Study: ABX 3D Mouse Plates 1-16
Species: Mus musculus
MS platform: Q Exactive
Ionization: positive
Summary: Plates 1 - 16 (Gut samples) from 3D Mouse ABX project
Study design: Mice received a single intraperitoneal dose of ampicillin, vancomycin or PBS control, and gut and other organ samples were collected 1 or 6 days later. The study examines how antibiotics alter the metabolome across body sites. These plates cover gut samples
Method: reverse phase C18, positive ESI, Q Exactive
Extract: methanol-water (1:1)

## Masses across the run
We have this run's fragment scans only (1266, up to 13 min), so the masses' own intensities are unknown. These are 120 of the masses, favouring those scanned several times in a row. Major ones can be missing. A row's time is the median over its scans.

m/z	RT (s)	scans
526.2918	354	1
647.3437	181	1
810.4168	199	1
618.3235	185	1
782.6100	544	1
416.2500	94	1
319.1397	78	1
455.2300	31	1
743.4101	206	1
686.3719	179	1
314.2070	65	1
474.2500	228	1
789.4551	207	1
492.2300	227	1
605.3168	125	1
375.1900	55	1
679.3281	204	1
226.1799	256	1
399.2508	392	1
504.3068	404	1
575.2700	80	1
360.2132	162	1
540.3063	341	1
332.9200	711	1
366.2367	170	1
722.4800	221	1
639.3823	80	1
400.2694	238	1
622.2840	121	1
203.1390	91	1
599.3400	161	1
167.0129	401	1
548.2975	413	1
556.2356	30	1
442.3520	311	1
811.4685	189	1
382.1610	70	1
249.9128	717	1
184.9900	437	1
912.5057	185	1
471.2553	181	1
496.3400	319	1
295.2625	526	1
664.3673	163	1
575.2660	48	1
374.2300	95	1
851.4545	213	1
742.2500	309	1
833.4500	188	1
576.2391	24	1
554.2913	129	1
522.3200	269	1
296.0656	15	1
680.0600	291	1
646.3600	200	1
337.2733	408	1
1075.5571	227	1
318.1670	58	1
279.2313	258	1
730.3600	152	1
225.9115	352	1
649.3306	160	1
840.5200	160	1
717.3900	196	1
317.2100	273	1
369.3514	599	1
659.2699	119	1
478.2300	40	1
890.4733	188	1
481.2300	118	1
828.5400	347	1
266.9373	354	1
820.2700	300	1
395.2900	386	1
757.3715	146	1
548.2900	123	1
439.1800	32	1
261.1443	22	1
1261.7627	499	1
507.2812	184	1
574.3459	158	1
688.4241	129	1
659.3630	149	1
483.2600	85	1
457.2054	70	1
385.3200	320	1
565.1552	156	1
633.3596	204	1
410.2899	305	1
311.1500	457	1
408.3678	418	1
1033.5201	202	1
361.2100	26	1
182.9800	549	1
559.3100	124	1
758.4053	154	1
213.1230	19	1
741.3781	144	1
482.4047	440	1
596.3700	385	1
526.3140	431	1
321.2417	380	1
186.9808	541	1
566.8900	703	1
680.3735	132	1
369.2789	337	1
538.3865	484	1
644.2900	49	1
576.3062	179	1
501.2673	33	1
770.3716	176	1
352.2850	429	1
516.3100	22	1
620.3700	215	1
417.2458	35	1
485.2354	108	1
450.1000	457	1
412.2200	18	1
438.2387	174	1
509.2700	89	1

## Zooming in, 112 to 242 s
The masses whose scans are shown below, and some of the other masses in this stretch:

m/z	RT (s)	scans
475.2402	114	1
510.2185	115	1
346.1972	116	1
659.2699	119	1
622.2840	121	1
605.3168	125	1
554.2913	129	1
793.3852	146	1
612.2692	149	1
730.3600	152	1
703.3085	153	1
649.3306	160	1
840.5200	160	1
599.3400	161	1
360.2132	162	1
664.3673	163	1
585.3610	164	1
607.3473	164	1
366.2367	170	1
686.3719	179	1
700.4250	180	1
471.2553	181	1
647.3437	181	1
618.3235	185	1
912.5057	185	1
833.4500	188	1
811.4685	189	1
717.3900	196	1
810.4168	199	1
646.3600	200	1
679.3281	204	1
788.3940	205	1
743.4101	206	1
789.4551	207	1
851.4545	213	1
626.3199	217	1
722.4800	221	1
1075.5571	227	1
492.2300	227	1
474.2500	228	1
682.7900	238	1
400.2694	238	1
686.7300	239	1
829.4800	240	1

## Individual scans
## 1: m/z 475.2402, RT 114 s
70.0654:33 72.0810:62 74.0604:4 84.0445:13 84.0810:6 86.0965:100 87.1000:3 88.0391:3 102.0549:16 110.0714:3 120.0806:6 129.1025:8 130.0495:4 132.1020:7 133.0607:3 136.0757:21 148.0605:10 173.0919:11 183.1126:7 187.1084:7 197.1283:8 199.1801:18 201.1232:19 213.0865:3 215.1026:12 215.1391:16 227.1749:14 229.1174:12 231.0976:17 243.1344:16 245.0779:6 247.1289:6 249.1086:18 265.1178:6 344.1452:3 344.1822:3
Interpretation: Likely formula C20H34N4O9 ([M+H]+, ion C20H35N4O9+). Confidence 0.90. Class: Polypeptides.
Peak assignments:
  m/z 70.0654 C4H8N+
  m/z 72.0810 C4H10N+
  m/z 74.0604 C3H8NO+
  m/z 84.0445 C4H6NO+
  m/z 84.0810 C5H10N+
  m/z 86.0965 C5H12N+
  m/z 102.0549 C4H8NO2+
  m/z 120.0806 C8H10N+
  m/z 132.1020 C6H14NO2+
  m/z 136.0757 C8H10NO+
  m/z 148.0605 C5H10NO4+
  m/z 173.0919 C7H13N2O3+
  m/z 183.1126 C9H15N2O2+
  m/z 187.1084 C8H15N2O3+
  m/z 197.1283 C10H17N2O2+
  m/z 199.1801 C11H23N2O+
  m/z 201.1232 C9H17N2O3+
  m/z 215.1026 C9H15N2O4+
  m/z 215.1391 C10H19N2O3+
  m/z 227.1749 C12H23N2O2+
  m/z 229.1174 C10H17N2O4+
  m/z 231.0976 C9H15N2O5+
  m/z 243.1344 C11H19N2O4+
  m/z 245.0779 C9H13N2O6+
  m/z 247.1289 C10H19N2O5+
  m/z 249.1086 C9H17N2O6+
  m/z 265.1178 C13H17N2O4+

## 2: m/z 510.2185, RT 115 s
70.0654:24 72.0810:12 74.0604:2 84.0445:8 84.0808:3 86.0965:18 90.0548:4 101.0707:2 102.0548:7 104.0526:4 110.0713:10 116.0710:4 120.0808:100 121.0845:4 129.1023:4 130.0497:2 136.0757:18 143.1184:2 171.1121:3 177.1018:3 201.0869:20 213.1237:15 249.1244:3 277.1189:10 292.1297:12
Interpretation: Fragments with one fitting formula: 136.0757 C8H10NO+, 120.0808 C8H10N+, 110.0713 C5H8N3+, 102.0548 C4H8NO2+, 86.0965 C5H12N+, 84.0445 C4H6NO+, 72.0810 C4H10N+, 70.0654 C4H8N+. Tentative formulas, best first: C22H32N5O9+ 0.09. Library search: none.

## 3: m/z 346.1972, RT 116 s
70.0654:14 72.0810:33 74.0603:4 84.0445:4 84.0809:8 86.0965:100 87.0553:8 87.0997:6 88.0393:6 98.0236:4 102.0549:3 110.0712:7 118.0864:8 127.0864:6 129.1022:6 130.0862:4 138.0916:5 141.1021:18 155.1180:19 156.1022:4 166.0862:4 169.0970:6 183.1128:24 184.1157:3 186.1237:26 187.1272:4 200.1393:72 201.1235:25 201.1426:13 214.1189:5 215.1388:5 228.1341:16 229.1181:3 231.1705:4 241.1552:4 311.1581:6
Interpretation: Likely formula C15H27N3O6 ([M+H]+, ion C15H28N3O6+). Confidence 0.80.
Peak assignments:
  m/z 70.0654 C4H8N+
  m/z 72.0810 C4H10N+
  m/z 84.0809 C5H10N+
  m/z 86.0965 C5H12N+
  m/z 87.0553 C3H7N2O+
  m/z 88.0393 C3H6NO2+
  m/z 110.0712 C5H8N3+
  m/z 118.0864 C5H12NO2+
  m/z 127.0864 C6H11N2O+
  m/z 138.0916 C8H12NO+
  m/z 141.1021 C7H13N2O+
  m/z 155.1180 C8H15N2O+ (C7H13NO5 lost)
  m/z 166.0862 C9H12NO2+ (C6H16N2O4 lost)
  m/z 169.0970 C8H13N2O2+ (C7H15NO4 lost)
  m/z 183.1128 C9H15N2O2+ (C6H13NO4 lost)
  m/z 186.1237 C8H16N3O2+ (C7H12O4 lost)
  m/z 200.1393 C9H18N3O2+ (C6H10O4 lost)
  m/z 201.1235 C9H17N2O3+ (C6H11NO3 lost)
  m/z 214.1189 C9H16N3O3+ (C6H12O3 lost)
  m/z 215.1388 C10H19N2O3+ (C5H9NO3 lost)
  m/z 228.1341 C10H18N3O3+ (C5H10O3 lost)
Possible structures for C15H27N3O6 [M+H]+ (probability):
  Leu-Asp-Val, CC(C)CC(N)C(=O)NC(CC(=O)O)C(=O)NC(C(=O)O)C(C)C 0.23
  Asp-Leu-Val, CC(C)CC(NC(=O)C(N)CC(=O)O)C(=O)NC(C(=O)O)C(C)C 0.10
  Asp-Ile-Val, CCC(C)C(NC(=O)C(N)CC(=O)O)C(=O)NC(C(=O)O)C(C)C 0.09
  Ile-Asp-Val, CCC(C)C(N)C(=O)NC(CC(=O)O)C(=O)NC(C(=O)O)C(C)C 0.05
  none of these 0.53

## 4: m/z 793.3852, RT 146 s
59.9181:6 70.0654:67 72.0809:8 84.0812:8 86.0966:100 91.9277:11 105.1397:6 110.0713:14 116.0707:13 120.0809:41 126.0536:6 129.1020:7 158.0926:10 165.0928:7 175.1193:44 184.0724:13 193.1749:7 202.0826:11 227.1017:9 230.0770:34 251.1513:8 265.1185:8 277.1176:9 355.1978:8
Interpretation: Fragments with one fitting formula: 158.0926 C6H12N3O2+, 120.0809 C8H10N+, 116.0707 C5H10NO2+, 110.0713 C5H8N3+, 86.0966 C5H12N+, 84.0812 C5H10N+, 72.0809 C4H10N+, 70.0654 C4H8N+. Formula: undetermined. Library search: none.

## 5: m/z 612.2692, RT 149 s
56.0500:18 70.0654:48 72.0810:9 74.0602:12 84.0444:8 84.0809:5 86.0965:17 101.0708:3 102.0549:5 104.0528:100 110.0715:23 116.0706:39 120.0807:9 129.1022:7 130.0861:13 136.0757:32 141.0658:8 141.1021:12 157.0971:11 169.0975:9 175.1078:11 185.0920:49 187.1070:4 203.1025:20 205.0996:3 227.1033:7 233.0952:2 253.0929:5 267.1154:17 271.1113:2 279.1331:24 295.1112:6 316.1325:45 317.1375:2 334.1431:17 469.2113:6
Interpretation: Fragments with one fitting formula: 169.0975 C8H13N2O2+, 157.0971 C7H13N2O2+, 141.1021 C7H13N2O+, 141.0658 C6H9N2O2+, 136.0757 C8H10NO+, 130.0861 C6H12NO2+, 120.0807 C8H10N+, 116.0706 C5H10NO2+, 110.0715 C5H8N3+, 86.0965 C5H12N+, 84.0444 C4H6NO+, 74.0602 C3H8NO+, 72.0810 C4H10N+, 70.0654 C4H8N+, 56.0500 C3H6N+. Formula: undetermined. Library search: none.

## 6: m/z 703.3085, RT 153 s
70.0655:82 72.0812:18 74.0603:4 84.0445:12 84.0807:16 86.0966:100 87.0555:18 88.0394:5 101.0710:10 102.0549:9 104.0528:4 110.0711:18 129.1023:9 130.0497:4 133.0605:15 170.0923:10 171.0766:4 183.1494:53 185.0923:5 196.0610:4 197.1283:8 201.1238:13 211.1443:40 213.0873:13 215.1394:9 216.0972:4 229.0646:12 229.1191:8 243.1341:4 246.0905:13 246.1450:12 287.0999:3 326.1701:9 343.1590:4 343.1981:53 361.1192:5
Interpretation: Fragments with one fitting formula: 170.0923 C7H12N3O2+, 110.0711 C5H8N3+, 102.0549 C4H8NO2+, 101.0710 C4H9N2O+, 88.0394 C3H6NO2+, 87.0555 C3H7N2O+, 86.0966 C5H12N+, 84.0807 C5H10N+, 84.0445 C4H6NO+, 72.0812 C4H10N+, 70.0655 C4H8N+. Formula: undetermined. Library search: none.

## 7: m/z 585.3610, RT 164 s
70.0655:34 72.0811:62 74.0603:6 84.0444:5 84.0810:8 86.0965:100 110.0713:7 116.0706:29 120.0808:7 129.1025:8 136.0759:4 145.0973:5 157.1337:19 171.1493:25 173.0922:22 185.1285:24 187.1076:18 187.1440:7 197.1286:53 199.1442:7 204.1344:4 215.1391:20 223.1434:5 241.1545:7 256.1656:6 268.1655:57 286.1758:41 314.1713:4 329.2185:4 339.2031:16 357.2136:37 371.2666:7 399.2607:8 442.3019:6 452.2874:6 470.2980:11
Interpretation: Tentative composition C27H49N6O8+. Confidence 0.62.
Peak assignments:
  m/z 70.0655 C4H8N+
  m/z 72.0811 C4H10N+
  m/z 74.0603 C3H8NO+
  m/z 84.0444 C4H6NO+
  m/z 84.0810 C5H10N+
  m/z 86.0965 C5H12N+
  m/z 110.0713 C5H8N3+
  m/z 116.0706 C5H10NO2+
  m/z 120.0808 C8H10N+
  m/z 136.0759 C8H10NO+
  m/z 145.0973 C6H13N2O2+
  m/z 157.1337 C8H17N2O+
  m/z 171.1493 C9H19N2O+
  m/z 173.0922 C7H13N2O3+
  m/z 185.1285 C9H17N2O2+
  m/z 187.1076 C8H15N2O3+
  m/z 187.1440 C9H19N2O2+
  m/z 197.1286 C10H17N2O2+
  m/z 199.1442 C10H19N2O2+
  m/z 204.1344 C8H18N3O3+
  m/z 215.1391 C10H19N2O3+
  m/z 223.1434 C12H19N2O2+
  m/z 241.1545 C12H21N2O3+
  m/z 256.1656 C12H22N3O3+
  m/z 268.1655 C13H22N3O3+
  m/z 286.1758 C13H24N3O4+
  m/z 314.1713 C14H24N3O5+
  m/z 329.2185 C15H29N4O4+
  m/z 339.2031 C16H27N4O4+
  m/z 357.2136 C16H29N4O5+
  m/z 399.2607 C19H35N4O5+ (C8H14N2O3 lost)
  m/z 442.3019 C21H40N5O5+ (C6H9NO3 lost)
  m/z 452.2874 C22H38N5O5+ (C5H11NO3 lost)
  m/z 470.2980 C22H40N5O6+ (C5H9NO2 lost)

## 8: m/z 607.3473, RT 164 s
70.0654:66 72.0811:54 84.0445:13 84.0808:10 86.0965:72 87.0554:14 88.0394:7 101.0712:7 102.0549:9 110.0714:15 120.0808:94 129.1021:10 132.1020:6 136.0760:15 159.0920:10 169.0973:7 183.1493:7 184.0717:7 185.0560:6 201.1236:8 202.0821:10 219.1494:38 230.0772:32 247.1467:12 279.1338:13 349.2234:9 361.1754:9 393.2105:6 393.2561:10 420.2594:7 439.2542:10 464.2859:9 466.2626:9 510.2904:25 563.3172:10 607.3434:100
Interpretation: Fragments with one fitting formula: 169.0973 C8H13N2O2+, 159.0920 C10H11N2+, 136.0760 C8H10NO+, 132.1020 C6H14NO2+, 120.0808 C8H10N+, 110.0714 C5H8N3+, 102.0549 C4H8NO2+, 101.0712 C4H9N2O+, 88.0394 C3H6NO2+, 87.0554 C3H7N2O+, 86.0965 C5H12N+, 84.0808 C5H10N+, 84.0445 C4H6NO+, 72.0811 C4H10N+, 70.0654 C4H8N+. Formula: undetermined. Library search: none.

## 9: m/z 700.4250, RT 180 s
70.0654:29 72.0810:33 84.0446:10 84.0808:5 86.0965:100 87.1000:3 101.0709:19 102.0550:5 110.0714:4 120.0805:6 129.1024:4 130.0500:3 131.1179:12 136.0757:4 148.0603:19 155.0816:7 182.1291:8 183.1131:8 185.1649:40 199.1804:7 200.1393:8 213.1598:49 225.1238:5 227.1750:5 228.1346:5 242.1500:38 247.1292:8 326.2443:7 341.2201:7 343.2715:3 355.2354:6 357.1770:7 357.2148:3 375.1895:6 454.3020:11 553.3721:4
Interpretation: Likely formula C32H57N7O10 ([M+H]+, ion C32H58N7O10+). This scan alone may not settle the call. Confidence 0.78.
Peak assignments:
  m/z 70.0654 C4H8N+
  m/z 72.0810 C4H10N+
  m/z 84.0446 C4H6NO+
  m/z 84.0808 C5H10N+
  m/z 86.0965 C5H12N+
  m/z 101.0709 C4H9N2O+
  m/z 102.0550 C4H8NO2+
  m/z 120.0805 C8H10N+
  m/z 131.1179 C6H15N2O+
  m/z 148.0603 C5H10NO4+
  m/z 155.0816 C7H11N2O2+
  m/z 182.1291 C9H16N3O+
  m/z 183.1131 C9H15N2O2+
  m/z 185.1649 C10H21N2O+
  m/z 199.1804 C11H23N2O+
  m/z 200.1393 C9H18N3O2+
  m/z 213.1598 C11H21N2O2+
  m/z 225.1238 C11H17N2O3+
  m/z 227.1750 C12H23N2O2+
  m/z 228.1346 C10H18N3O3+
  m/z 242.1500 C11H20N3O3+
  m/z 326.2443 C17H32N3O3+

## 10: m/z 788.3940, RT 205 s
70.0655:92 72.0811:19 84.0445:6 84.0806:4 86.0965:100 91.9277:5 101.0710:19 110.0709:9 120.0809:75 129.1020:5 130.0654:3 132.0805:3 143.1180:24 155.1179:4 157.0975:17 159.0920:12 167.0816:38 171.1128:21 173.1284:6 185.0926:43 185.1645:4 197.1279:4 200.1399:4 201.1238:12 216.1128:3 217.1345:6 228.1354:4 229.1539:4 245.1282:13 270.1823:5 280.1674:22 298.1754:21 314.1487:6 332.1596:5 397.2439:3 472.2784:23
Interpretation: Fragments with one fitting formula: 173.1284 C8H17N2O2+, 171.1128 C8H15N2O2+, 167.0816 C8H11N2O2+, 159.0920 C10H11N2+, 157.0975 C7H13N2O2+, 143.1180 C7H15N2O+, 120.0809 C8H10N+, 110.0709 C5H8N3+, 101.0710 C4H9N2O+, 86.0965 C5H12N+, 84.0445 C4H6NO+, 72.0811 C4H10N+, 70.0655 C4H8N+. Formula: undetermined. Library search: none.

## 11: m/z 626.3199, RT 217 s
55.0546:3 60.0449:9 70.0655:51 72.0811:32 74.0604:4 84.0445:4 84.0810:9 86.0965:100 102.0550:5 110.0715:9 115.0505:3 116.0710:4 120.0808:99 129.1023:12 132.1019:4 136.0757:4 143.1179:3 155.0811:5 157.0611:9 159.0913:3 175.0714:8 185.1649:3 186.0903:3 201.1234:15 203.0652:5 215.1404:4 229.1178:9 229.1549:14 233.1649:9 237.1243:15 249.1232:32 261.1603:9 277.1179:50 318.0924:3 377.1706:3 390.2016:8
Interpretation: Fragments with one fitting formula: 157.0611 C6H9N2O3+, 120.0808 C8H10N+, 110.0715 C5H8N3+, 102.0550 C4H8NO2+, 86.0965 C5H12N+, 84.0810 C5H10N+, 72.0811 C4H10N+, 70.0655 C4H8N+, 60.0449 C2H6NO+. Formula: undetermined. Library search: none.

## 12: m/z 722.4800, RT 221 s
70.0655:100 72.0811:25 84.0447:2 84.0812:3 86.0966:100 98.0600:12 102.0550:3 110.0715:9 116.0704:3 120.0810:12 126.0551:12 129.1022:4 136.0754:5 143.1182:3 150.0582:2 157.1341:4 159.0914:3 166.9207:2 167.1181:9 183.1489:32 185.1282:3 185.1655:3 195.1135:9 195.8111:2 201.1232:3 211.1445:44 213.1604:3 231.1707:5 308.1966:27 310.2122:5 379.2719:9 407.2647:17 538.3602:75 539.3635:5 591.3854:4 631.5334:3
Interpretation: Fragments with one fitting formula: 167.1181 C9H15N2O+, 126.0551 C6H8NO2+, 120.0810 C8H10N+, 110.0715 C5H8N3+, 98.0600 C5H8NO+, 86.0966 C5H12N+, 72.0811 C4H10N+, 70.0655 C4H8N+. Formula: undetermined. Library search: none.

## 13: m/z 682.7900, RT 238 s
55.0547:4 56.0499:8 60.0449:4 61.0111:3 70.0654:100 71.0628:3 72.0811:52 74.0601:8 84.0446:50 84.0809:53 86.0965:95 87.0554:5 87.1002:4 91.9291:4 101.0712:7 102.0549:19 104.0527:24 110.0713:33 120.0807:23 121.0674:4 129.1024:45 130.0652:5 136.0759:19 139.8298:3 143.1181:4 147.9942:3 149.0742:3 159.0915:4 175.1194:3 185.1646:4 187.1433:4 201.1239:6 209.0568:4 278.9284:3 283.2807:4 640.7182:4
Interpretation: Fragments with one fitting formula: 136.0759 C8H10NO+, 120.0807 C8H10N+, 110.0713 C5H8N3+, 102.0549 C4H8NO2+, 101.0712 C4H9N2O+, 86.0965 C5H12N+, 84.0809 C5H10N+, 84.0446 C4H6NO+, 74.0601 C3H8NO+, 72.0811 C4H10N+, 70.0654 C4H8N+, 56.0499 C3H6N+. Formula: undetermined. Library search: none.

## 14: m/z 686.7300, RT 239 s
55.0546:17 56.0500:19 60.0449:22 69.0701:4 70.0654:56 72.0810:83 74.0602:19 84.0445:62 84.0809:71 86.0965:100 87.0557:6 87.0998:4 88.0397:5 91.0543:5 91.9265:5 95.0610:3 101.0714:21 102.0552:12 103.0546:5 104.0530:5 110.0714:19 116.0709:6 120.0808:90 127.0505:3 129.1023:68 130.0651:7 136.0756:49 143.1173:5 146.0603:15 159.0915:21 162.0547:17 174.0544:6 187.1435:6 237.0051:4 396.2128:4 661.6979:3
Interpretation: Fragments with one fitting formula: 159.0915 C10H11N2+, 136.0756 C8H10NO+, 130.0651 C9H8N+, 120.0808 C8H10N+, 116.0709 C5H10NO2+, 110.0714 C5H8N3+, 102.0552 C4H8NO2+, 101.0714 C4H9N2O+, 91.0543 C7H7+, 88.0397 C3H6NO2+, 87.0557 C3H7N2O+, 86.0965 C5H12N+, 84.0809 C5H10N+, 84.0445 C4H6NO+, 74.0602 C3H8NO+, 72.0810 C4H10N+, 70.0654 C4H8N+, 60.0449 C2H6NO+, 56.0500 C3H6N+, 55.0546 C4H7+. Formula: undetermined. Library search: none.

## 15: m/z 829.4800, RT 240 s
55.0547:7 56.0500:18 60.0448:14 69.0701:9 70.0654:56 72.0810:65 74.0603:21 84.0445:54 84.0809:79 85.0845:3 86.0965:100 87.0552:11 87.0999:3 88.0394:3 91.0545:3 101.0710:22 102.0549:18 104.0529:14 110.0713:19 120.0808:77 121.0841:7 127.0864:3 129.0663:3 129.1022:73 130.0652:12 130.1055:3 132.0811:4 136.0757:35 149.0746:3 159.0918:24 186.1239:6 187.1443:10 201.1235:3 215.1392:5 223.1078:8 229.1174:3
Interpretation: Fragments with one fitting formula: 159.0918 C10H11N2+, 136.0757 C8H10NO+, 130.0652 C9H8N+, 120.0808 C8H10N+, 110.0713 C5H8N3+, 102.0549 C4H8NO2+, 101.0710 C4H9N2O+, 87.0552 C3H7N2O+, 86.0965 C5H12N+, 84.0809 C5H10N+, 84.0445 C4H6NO+, 74.0603 C3H8NO+, 72.0810 C4H10N+, 70.0654 C4H8N+, 69.0701 C5H9+, 60.0448 C2H6NO+, 56.0500 C3H6N+, 55.0547 C4H7+. Formula: undetermined. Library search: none.

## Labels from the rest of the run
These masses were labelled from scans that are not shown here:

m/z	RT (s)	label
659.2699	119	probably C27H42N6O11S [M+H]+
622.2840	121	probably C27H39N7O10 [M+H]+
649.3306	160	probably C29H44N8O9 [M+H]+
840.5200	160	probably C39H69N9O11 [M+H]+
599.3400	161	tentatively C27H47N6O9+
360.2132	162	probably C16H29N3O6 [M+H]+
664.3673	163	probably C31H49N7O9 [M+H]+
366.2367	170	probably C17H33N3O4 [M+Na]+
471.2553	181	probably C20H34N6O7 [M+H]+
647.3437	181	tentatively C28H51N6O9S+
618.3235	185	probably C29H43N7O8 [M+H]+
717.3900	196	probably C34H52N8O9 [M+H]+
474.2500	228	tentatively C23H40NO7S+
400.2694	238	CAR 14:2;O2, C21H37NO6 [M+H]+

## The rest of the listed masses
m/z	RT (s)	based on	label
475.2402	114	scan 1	probably C20H34N4O9 [M+H]+
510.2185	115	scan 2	unknown
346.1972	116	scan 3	probably C15H27N3O6 [M+H]+
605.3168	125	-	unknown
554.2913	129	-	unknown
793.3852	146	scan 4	unknown
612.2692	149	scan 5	unknown
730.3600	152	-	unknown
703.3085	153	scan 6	unknown
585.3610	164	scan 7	tentatively C27H49N6O8+
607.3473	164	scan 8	unknown
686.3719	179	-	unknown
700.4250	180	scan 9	probably C32H57N7O10 [M+H]+
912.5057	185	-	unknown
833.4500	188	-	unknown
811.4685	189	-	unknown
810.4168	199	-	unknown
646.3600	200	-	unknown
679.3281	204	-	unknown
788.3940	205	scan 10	unknown
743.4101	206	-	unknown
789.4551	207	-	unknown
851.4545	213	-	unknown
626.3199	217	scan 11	unknown
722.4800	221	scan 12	unknown
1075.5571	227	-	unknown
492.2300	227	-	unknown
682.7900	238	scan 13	unknown
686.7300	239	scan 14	unknown
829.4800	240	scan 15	unknown